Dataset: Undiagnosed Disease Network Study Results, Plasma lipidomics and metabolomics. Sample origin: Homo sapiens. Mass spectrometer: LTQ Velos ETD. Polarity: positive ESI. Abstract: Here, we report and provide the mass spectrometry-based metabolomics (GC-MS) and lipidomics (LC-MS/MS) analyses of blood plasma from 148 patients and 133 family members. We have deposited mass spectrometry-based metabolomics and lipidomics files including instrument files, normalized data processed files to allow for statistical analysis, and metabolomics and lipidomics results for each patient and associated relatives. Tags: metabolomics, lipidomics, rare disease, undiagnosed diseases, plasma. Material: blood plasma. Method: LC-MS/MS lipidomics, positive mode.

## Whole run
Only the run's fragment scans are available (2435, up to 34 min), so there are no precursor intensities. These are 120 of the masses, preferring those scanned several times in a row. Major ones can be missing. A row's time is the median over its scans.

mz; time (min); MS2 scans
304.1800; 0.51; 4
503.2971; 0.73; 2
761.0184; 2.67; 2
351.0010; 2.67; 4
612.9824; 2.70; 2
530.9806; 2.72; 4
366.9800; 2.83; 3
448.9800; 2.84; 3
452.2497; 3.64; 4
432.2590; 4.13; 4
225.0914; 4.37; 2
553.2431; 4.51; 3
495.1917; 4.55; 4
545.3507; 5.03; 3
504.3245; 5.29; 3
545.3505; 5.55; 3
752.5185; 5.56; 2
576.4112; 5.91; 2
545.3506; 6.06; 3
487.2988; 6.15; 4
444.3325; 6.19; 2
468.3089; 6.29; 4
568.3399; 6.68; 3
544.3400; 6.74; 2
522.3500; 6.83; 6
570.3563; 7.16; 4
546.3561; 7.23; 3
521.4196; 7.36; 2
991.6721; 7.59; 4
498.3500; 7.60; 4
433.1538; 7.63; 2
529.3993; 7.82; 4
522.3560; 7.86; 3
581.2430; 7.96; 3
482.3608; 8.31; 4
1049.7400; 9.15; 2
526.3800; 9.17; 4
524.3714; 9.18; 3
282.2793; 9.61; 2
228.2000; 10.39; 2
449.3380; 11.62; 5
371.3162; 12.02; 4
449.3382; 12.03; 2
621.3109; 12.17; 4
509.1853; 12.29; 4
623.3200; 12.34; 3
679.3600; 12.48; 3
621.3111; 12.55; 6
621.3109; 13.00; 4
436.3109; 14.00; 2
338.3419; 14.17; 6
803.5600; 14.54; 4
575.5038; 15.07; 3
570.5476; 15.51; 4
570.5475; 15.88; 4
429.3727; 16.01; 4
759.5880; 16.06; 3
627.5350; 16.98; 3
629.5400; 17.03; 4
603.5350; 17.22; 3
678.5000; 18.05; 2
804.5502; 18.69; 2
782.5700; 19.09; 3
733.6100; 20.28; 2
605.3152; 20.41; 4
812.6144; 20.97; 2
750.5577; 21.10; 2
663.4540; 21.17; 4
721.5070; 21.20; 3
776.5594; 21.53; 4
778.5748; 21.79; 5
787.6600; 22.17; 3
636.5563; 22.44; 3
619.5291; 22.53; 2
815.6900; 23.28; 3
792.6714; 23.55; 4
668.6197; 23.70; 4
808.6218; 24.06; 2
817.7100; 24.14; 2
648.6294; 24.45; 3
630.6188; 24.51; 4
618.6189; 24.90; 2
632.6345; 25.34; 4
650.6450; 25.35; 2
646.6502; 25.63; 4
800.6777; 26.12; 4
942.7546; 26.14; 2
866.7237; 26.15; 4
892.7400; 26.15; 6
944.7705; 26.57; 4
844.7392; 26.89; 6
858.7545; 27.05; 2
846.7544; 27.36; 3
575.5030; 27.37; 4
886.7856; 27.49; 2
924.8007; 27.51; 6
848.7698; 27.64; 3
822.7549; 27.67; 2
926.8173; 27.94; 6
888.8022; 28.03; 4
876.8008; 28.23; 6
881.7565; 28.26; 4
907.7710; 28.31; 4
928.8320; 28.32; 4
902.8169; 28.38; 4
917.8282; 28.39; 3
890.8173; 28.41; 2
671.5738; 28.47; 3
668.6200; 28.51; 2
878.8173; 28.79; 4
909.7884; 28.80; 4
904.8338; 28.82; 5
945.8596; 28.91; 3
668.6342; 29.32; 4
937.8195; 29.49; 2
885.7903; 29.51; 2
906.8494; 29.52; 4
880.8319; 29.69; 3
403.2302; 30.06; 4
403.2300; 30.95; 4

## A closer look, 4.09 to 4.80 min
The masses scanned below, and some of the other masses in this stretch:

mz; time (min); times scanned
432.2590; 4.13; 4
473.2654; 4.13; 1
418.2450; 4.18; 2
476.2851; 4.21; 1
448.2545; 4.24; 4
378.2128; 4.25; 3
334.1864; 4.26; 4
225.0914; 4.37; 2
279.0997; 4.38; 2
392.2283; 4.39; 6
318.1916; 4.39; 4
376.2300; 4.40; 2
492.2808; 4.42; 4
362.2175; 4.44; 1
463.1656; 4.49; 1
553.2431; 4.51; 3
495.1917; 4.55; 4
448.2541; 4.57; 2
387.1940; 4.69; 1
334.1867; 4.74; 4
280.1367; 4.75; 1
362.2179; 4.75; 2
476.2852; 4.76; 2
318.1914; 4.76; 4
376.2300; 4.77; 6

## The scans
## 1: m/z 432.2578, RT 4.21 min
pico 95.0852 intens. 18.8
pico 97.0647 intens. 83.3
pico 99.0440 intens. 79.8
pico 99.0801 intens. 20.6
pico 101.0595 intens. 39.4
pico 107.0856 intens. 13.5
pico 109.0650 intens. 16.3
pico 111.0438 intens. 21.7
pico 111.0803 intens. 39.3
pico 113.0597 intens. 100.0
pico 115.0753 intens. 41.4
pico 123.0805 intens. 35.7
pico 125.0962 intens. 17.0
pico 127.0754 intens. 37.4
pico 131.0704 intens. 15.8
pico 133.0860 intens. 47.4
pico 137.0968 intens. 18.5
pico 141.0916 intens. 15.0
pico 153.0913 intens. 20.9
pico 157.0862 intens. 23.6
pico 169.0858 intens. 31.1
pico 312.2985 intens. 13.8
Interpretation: Ion formula probably C21H38NO8+. This scan alone may not settle the call.
Assigned peaks:
95.0852 = C7H11+
97.0647 = C6H9O+
99.0440 = C5H7O2+
99.0801 = C6H11O+
101.0595 = C5H9O2+
107.0856 = C8H11+
109.0650 = C7H9O+
111.0438 = C6H7O2+
111.0803 = C7H11O+
113.0597 = C6H9O2+
115.0753 = C6H11O2+
123.0805 = C8H11O+
125.0962 = C8H13O+
127.0754 = C7H11O2+
131.0704 = C6H11O3+
133.0860 = C6H13O3+
137.0968 = C9H13O+
141.0916 = C8H13O2+
153.0913 = C9H13O2+
157.0862 = C8H13O3+
169.0858 = C9H13O3+

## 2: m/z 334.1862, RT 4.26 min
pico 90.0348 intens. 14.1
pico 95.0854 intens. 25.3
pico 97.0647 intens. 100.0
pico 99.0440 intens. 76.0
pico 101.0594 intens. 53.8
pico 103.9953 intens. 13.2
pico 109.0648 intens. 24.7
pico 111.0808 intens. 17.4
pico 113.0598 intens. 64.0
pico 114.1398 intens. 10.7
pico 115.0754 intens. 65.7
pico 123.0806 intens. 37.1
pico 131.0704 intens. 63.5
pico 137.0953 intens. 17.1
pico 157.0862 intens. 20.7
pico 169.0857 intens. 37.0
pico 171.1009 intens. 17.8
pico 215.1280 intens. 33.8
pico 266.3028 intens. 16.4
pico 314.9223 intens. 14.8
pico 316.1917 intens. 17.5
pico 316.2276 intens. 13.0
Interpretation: Ion C15H28NO7+, likely [M+NH4]+ of C15H24O7; structure open. This scan alone may not settle the call.
Assigned peaks:
95.0854 = C7H11+
97.0647 = C6H9O+
99.0440 = C5H7O2+
101.0594 = C5H9O2+
109.0648 = C7H9O+
111.0808 = C7H11O+
113.0598 = C6H9O2+
115.0754 = C6H11O2+
123.0806 = C8H11O+
131.0704 = C6H11O3+
137.0953 = C9H13O+
157.0862 = C8H13O3+
169.0857 = C9H13O3+
171.1009 = C9H15O3+
215.1280 = C11H19O4+

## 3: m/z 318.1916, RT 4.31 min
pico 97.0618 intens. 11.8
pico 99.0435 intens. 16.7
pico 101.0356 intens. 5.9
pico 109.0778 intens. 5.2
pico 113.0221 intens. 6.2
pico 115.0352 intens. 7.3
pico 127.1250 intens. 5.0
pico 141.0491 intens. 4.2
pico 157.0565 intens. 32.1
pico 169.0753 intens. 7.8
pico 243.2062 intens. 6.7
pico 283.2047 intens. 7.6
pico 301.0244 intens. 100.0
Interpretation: The ion is C15H28NO6+. This scan alone may not settle the call. Much of the strong signal is not assigned to this ion.

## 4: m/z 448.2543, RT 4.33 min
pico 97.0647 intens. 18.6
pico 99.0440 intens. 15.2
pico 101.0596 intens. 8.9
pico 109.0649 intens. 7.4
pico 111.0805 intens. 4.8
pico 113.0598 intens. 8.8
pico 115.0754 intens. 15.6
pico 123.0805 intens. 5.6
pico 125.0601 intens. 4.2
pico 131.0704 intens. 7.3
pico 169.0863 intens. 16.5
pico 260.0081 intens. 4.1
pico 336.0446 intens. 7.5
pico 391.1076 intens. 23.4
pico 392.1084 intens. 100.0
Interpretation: Low-mass fragments fit 131.0704 C6H11O3+, 123.0805 C8H11O+, 115.0754 C6H11O2+, 113.0598 C6H9O2+, 109.0649 C7H9O+, 101.0596 C5H9O2+, 99.0440 C5H7O2+, 97.0647 C6H9O+.

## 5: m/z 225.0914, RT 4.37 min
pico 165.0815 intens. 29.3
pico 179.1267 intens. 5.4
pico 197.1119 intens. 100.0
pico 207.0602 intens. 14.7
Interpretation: The ion is C15H13O2+. This scan alone may not settle the call. Much of the strong signal is not assigned to this ion.

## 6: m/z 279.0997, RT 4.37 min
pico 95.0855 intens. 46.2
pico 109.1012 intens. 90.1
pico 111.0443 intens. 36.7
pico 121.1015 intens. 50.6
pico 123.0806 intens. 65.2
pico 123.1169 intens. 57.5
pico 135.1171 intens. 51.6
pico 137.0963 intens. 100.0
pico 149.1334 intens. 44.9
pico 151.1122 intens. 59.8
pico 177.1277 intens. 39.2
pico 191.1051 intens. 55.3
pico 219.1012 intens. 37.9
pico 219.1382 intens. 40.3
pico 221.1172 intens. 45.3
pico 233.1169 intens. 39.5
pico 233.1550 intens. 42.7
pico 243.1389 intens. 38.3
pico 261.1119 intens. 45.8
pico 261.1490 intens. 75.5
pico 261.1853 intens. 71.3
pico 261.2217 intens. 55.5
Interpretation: Low-mass fragments fit 151.1122 C10H15O+, 137.0963 C9H13O+, 135.1171 C10H15+, 123.1169 C9H15+, 123.0806 C8H11O+, 121.1015 C9H13+, 111.0443 C6H7O2+, 109.1012 C8H13+, 95.0855 C7H11+.

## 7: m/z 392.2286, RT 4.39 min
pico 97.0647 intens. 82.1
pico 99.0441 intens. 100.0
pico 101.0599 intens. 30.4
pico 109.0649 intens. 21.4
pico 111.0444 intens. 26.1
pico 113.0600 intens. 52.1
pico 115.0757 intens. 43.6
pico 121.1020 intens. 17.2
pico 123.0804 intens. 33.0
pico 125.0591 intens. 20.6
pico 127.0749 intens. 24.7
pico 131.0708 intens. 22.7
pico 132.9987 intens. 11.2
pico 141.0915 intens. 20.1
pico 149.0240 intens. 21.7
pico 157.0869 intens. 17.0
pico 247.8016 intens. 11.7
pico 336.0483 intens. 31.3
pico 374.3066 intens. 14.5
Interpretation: Ion formula probably C18H34NO8+.
Assigned peaks:
97.0647 = C6H9O+
99.0441 = C5H7O2+
101.0599 = C5H9O2+
109.0649 = C7H9O+
111.0444 = C6H7O2+
113.0600 = C6H9O2+
115.0757 = C6H11O2+
121.1020 = C9H13+
123.0804 = C8H11O+
125.0591 = C7H9O2+
127.0749 = C7H11O2+
131.0708 = C6H11O3+
141.0915 = C8H13O2+
149.0240 = C8H5O3+
157.0869 = C8H13O3+

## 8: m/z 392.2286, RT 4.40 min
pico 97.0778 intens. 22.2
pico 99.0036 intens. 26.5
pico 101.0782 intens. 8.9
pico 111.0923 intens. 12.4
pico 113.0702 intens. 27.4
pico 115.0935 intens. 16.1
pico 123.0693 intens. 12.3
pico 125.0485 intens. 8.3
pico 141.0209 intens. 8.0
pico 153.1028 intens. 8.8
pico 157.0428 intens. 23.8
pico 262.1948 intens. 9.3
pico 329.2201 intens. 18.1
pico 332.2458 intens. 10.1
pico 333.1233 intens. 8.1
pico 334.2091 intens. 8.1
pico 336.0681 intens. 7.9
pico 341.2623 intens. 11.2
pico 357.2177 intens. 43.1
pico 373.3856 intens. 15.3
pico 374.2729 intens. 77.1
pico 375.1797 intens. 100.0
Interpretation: Low-mass fragments fit 153.1028 C8H13N2O+, 111.0923 C6H11N2+.

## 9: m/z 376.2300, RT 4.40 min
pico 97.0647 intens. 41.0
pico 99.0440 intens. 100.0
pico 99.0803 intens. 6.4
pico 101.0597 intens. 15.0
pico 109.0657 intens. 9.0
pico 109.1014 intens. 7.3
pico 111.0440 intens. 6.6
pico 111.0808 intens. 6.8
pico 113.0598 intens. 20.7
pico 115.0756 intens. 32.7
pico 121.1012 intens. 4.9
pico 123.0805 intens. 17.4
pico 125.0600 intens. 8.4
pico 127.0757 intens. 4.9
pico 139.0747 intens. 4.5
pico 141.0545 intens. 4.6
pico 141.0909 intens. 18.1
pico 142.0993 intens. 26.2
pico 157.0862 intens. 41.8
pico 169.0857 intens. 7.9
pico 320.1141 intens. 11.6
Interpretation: Tentative formulas, best first: C16H35NNaO7+ 0.80. If right, neutral C16H35NO7, [M+Na]+. Assuming C16H35NNaO7+: assigned product ions: 169.0857 C9H13O3+, 157.0862 C8H13O3+, 141.0909 C8H13O2+, 141.0545 C7H9O3+, 139.0747 C8H11O2+, 127.0757 C7H11O2+, 125.0600 C7H9O2+, 123.0805 C8H11O+, 121.1012 C9H13+, 115.0756 C6H11O2+, 113.0598 C6H9O2+, 111.0808 C7H11O+, 111.0440 C6H7O2+, 109.1014 C8H13+, 109.0657 C7H9O+, 101.0597 C5H9O2+, 99.0803 C6H11O+, 99.0440 C5H7O2+, 97.0647 C6H9O+.

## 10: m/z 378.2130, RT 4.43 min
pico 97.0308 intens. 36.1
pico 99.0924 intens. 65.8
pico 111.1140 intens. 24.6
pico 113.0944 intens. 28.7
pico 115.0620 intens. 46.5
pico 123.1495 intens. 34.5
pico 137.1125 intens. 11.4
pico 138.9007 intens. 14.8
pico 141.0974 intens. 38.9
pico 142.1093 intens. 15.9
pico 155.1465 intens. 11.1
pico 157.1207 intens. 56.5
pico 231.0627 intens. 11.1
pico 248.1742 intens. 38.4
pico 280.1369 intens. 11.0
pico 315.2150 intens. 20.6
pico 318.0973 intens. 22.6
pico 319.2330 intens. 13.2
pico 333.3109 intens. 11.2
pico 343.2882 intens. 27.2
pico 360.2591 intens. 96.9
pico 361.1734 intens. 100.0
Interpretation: Low-mass fragments fit 99.0924 C5H11N2+.

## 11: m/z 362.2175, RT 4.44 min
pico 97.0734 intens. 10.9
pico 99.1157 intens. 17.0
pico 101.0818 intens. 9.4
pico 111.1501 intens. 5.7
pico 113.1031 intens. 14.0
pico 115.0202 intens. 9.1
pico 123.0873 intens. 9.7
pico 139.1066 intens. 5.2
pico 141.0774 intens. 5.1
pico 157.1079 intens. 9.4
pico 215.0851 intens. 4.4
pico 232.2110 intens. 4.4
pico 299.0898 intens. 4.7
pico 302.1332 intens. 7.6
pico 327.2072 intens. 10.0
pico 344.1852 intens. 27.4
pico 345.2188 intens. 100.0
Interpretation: The ion is C17H32NO7+. This scan alone may not settle the call.

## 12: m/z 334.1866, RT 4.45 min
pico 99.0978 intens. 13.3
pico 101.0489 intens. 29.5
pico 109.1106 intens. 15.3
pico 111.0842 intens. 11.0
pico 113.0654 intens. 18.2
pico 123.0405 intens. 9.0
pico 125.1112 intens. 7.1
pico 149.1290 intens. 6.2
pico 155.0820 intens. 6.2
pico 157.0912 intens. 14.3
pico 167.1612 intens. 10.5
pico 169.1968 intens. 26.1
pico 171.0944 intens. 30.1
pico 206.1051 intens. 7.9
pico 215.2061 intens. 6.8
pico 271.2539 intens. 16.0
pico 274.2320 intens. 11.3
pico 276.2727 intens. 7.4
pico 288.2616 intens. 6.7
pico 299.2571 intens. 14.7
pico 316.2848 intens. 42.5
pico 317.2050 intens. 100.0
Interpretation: The ion is C15H28NO7+. This scan alone may not settle the call.

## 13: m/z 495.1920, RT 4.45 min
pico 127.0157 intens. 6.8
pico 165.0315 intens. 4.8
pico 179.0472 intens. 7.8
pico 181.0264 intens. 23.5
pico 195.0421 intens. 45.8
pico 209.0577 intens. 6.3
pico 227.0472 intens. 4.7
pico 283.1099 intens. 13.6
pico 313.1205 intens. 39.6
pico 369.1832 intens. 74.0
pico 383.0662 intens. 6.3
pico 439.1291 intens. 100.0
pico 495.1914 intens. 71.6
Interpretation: Losses from the precursor: C4H8 to 439.1291. Tentative formulas, best first: C21H37O9P2+ 0.50.

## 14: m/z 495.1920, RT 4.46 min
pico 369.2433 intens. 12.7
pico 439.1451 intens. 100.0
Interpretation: Unassigned.

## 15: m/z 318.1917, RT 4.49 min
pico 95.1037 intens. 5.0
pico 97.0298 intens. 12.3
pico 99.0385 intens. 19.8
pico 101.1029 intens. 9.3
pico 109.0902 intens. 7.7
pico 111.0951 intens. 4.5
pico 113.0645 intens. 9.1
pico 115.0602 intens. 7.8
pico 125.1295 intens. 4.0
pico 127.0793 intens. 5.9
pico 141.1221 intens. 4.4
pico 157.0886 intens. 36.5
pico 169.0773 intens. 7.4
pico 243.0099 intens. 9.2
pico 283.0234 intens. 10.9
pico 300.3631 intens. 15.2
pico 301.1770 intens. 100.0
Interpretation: The ion is C15H28NO6+. This scan alone may not settle the call. Much of the strong signal is not assigned to this ion.

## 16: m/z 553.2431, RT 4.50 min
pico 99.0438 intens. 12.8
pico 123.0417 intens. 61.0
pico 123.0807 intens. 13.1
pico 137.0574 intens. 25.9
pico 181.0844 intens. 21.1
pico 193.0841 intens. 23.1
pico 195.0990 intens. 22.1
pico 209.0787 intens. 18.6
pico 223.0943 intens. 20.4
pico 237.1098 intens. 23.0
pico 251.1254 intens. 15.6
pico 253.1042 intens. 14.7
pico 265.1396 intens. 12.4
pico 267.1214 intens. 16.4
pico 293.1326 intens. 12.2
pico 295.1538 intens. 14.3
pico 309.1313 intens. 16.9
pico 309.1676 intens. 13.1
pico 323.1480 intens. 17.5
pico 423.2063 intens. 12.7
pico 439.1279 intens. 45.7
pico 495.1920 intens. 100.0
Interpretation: Ion formula probably C29H38NaO9+. This scan alone may not settle the call.
Assigned peaks:
99.0438 = C5H7O2+
123.0417 = C5H8NaO2+
123.0807 = C8H11O+
137.0574 = C6H10NaO2+
181.0844 = C8H14NaO3+
193.0841 = C9H14NaO3+
195.0990 = C9H16NaO3+
209.0787 = C9H14NaO4+
223.0943 = C10H16NaO4+
237.1098 = C11H18NaO4+
251.1254 = C12H20NaO4+
253.1042 = C11H18NaO5+
267.1214 = C12H20NaO5+
293.1326 = C23H17+
295.1538 = C16H23O5+
309.1313 = C14H22NaO6+
309.1676 = C15H26NaO5+

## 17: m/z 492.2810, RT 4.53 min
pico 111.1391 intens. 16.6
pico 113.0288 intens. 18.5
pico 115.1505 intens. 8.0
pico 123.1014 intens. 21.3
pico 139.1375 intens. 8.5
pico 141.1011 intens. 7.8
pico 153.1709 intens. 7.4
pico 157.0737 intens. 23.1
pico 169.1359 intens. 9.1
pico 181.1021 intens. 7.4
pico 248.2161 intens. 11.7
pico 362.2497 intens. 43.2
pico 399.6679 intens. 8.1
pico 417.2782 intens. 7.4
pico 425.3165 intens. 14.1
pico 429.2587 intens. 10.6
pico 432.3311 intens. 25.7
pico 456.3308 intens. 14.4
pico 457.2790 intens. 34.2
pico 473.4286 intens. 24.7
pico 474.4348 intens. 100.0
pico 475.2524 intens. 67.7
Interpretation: The ion is C23H42NO10+. This scan alone may not settle the call.

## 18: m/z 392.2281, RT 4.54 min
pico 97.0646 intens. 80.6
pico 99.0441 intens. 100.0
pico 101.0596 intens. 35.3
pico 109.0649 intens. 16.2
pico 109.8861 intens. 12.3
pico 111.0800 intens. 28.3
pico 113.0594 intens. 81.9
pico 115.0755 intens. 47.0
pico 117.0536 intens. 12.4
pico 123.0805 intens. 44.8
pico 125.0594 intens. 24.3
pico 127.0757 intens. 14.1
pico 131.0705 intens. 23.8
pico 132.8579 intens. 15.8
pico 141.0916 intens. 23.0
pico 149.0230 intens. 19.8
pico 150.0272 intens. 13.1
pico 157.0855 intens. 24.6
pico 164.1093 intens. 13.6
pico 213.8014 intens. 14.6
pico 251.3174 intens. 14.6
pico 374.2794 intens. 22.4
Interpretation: Ion formula probably C18H34NO8+.
Assigned peaks:
97.0646 = C6H9O+
99.0441 = C5H7O2+
101.0596 = C5H9O2+
109.0649 = C7H9O+
111.0800 = C7H11O+
113.0594 = C6H9O2+
115.0755 = C6H11O2+
123.0805 = C8H11O+
125.0594 = C7H9O2+
127.0757 = C7H11O2+
131.0705 = C6H11O3+
141.0916 = C8H13O2+
149.0230 = C8H5O3+
157.0855 = C8H13O3+

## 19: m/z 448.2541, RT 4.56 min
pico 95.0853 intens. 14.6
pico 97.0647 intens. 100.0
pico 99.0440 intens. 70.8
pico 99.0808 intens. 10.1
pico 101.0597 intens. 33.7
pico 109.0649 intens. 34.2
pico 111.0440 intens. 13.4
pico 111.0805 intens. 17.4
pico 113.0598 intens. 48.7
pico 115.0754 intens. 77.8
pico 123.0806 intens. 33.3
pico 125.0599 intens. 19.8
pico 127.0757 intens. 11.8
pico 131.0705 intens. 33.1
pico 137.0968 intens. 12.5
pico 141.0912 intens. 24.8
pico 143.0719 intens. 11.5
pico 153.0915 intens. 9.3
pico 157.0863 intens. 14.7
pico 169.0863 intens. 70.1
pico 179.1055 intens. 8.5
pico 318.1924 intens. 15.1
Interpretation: Ion formula probably C21H38NO9+.
Assigned peaks:
95.0853 = C7H11+
97.0647 = C6H9O+
99.0440 = C5H7O2+
99.0808 = C6H11O+
101.0597 = C5H9O2+
109.0649 = C7H9O+
111.0440 = C6H7O2+
111.0805 = C7H11O+
113.0598 = C6H9O2+
115.0754 = C6H11O2+
123.0806 = C8H11O+
125.0599 = C7H9O2+
127.0757 = C7H11O2+
131.0705 = C6H11O3+
137.0968 = C9H13O+
141.0912 = C8H13O2+
153.0915 = C9H13O2+
157.0863 = C8H13O3+
169.0863 = C9H13O3+
318.1924 = C15H28NO6+

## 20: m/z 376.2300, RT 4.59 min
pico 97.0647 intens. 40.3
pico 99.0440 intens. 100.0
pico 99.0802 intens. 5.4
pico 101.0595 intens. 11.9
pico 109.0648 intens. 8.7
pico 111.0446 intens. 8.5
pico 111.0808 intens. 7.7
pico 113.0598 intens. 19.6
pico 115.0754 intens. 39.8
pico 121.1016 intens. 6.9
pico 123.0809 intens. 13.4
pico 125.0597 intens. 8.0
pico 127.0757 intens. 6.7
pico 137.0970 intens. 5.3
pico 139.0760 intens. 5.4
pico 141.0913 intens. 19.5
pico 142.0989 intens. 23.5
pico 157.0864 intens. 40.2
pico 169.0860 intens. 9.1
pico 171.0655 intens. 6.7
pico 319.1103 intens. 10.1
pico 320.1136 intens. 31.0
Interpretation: Tentative formulas, best first: C16H35NNaO7+ 0.75. If right, neutral C16H35NO7, [M+Na]+. Assuming C16H35NNaO7+: peaks explained: 171.0655 C8H11O4+, 169.0860 C9H13O3+, 157.0864 C8H13O3+, 141.0913 C8H13O2+, 139.0760 C8H11O2+, 137.0970 C9H13O+, 127.0757 C7H11O2+, 125.0597 C7H9O2+, 123.0809 C8H11O+, 121.1016 C9H13+, 115.0754 C6H11O2+, 113.0598 C6H9O2+, 111.0808 C7H11O+, 111.0446 C6H7O2+, 109.0648 C7H9O+, 101.0595 C5H9O2+, 99.0802 C6H11O+, 99.0440 C5H7O2+, 97.0647 C6H9O+.

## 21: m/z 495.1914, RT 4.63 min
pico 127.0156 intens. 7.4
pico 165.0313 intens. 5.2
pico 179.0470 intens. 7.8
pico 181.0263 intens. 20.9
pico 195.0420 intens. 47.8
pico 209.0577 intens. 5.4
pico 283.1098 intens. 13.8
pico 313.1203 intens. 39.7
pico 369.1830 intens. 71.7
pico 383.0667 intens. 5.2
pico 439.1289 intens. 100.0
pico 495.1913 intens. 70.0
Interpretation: Losses from the precursor: C4H8 to 439.1289. Tentative formulas, best first: C21H37O9P2+ 0.81. If right, neutral C21H36O9P2, [M+H]+. Assuming C21H37O9P2+: fragment formulas: 439.1289 C17H29O9P2+, 383.0667 C13H21O9P2+, 369.1830 C19H30O5P+, 313.1203 C15H22O5P+, 283.1098 C14H20O4P+, 209.0577 C7H14O5P+, 195.0420 C6H12O5P+, 181.0263 C5H10O5P+, 179.0470 C6H12O4P+, 165.0313 C5H10O4P+, 127.0156 C2H8O4P+.

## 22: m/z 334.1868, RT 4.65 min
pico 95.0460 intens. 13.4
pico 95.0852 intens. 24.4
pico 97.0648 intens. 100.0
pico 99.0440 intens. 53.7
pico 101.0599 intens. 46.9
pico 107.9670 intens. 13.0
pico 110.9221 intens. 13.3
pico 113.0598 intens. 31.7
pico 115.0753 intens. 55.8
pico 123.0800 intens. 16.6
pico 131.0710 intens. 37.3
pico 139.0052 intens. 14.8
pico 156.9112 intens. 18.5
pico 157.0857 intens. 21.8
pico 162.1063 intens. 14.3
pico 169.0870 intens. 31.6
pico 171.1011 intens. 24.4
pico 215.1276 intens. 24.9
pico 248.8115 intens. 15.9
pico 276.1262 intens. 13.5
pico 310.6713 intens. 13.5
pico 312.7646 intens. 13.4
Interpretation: Ion C15H28NO7+, likely [M+NH4]+ of C15H24O7; structure open. This scan alone may not settle the call.
Assigned peaks:
95.0852 = C7H11+
97.0648 = C6H9O+
99.0440 = C5H7O2+
101.0599 = C5H9O2+
113.0598 = C6H9O2+
115.0753 = C6H11O2+
123.0800 = C8H11O+
131.0710 = C6H11O3+
157.0857 = C8H13O3+
169.0870 = C9H13O3+
171.1011 = C9H15O3+
215.1276 = C11H19O4+

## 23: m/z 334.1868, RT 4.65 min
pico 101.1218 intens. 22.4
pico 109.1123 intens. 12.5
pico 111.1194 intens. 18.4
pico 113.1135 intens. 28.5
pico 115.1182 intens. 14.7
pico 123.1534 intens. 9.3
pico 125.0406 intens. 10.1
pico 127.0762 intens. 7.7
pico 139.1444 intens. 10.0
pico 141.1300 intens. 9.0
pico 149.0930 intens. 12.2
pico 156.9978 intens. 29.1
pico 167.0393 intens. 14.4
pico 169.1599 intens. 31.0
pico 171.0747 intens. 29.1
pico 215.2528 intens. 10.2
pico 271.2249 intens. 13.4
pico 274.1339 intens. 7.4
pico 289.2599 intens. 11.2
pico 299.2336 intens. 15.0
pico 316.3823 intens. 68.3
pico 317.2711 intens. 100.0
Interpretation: Ion formula probably C15H28NO7+. This scan alone may not settle the call. Much of the strong signal is not assigned to this ion.

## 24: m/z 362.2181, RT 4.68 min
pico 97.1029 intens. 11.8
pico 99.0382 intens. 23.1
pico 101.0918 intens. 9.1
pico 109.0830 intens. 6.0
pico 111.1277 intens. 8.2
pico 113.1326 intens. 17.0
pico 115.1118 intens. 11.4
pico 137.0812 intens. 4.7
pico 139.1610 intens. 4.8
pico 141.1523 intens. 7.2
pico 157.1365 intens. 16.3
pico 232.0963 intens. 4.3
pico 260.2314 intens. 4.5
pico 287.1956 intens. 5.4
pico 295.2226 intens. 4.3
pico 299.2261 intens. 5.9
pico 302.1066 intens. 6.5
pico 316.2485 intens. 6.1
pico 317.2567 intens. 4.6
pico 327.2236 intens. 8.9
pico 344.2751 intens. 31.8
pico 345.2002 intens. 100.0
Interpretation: Ion formula probably C17H32NO7+. This scan alone may not settle the call. Much of the strong signal is not assigned to this ion.

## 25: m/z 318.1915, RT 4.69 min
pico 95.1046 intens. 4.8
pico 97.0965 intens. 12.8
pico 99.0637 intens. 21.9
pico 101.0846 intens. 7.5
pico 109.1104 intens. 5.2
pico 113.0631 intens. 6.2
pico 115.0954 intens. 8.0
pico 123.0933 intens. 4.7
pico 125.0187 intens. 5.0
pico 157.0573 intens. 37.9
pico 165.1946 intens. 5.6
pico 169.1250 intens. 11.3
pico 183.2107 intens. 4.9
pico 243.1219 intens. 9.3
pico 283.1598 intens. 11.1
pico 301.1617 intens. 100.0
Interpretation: The ion is C15H28NO6+. This scan alone may not settle the call.

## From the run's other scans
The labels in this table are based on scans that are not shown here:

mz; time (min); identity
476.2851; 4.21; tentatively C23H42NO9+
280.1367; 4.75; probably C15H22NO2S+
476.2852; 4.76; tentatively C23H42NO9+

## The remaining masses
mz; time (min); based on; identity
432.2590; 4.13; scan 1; tentatively C21H38NO8+
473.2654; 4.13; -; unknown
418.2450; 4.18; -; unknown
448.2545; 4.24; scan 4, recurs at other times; unknown (perhaps background, or a peak's tail)
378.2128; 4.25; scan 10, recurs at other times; unknown (perhaps background, or a peak's tail)
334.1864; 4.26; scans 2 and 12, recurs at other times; probably C15H24O7 [M+NH4]+ (perhaps background, or a peak's tail)
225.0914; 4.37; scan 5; probably C15H13O2+ (the spectrum may be mixed)
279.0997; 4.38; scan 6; unknown
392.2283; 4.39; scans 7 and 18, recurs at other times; tentatively C18H34NO8+ (perhaps background, or a peak's tail)
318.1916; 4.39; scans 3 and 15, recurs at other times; probably C15H28NO6+ (the spectrum may be mixed) (perhaps background, or a peak's tail)
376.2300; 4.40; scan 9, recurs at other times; unknown (perhaps background, or a peak's tail)
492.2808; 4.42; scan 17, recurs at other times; probably C23H42NO10+ (perhaps background, or a peak's tail)
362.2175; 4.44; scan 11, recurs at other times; probably C17H32NO7+ (perhaps background, or a peak's tail)
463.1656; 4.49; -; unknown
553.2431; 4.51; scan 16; tentatively C29H38NaO9+
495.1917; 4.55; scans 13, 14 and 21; unknown
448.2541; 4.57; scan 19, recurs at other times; tentatively C21H38NO9+ (perhaps background, or a peak's tail)
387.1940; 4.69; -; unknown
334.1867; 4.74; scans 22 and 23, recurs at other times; probably C15H24O7 [M+NH4]+ (perhaps background, or a peak's tail)
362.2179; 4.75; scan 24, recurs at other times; tentatively C17H32NO7+ (the spectrum may be mixed) (perhaps background, or a peak's tail)
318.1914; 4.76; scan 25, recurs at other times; probably C15H28NO6+ (perhaps background, or a peak's tail)
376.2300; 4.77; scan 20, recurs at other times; unknown (perhaps background, or a peak's tail)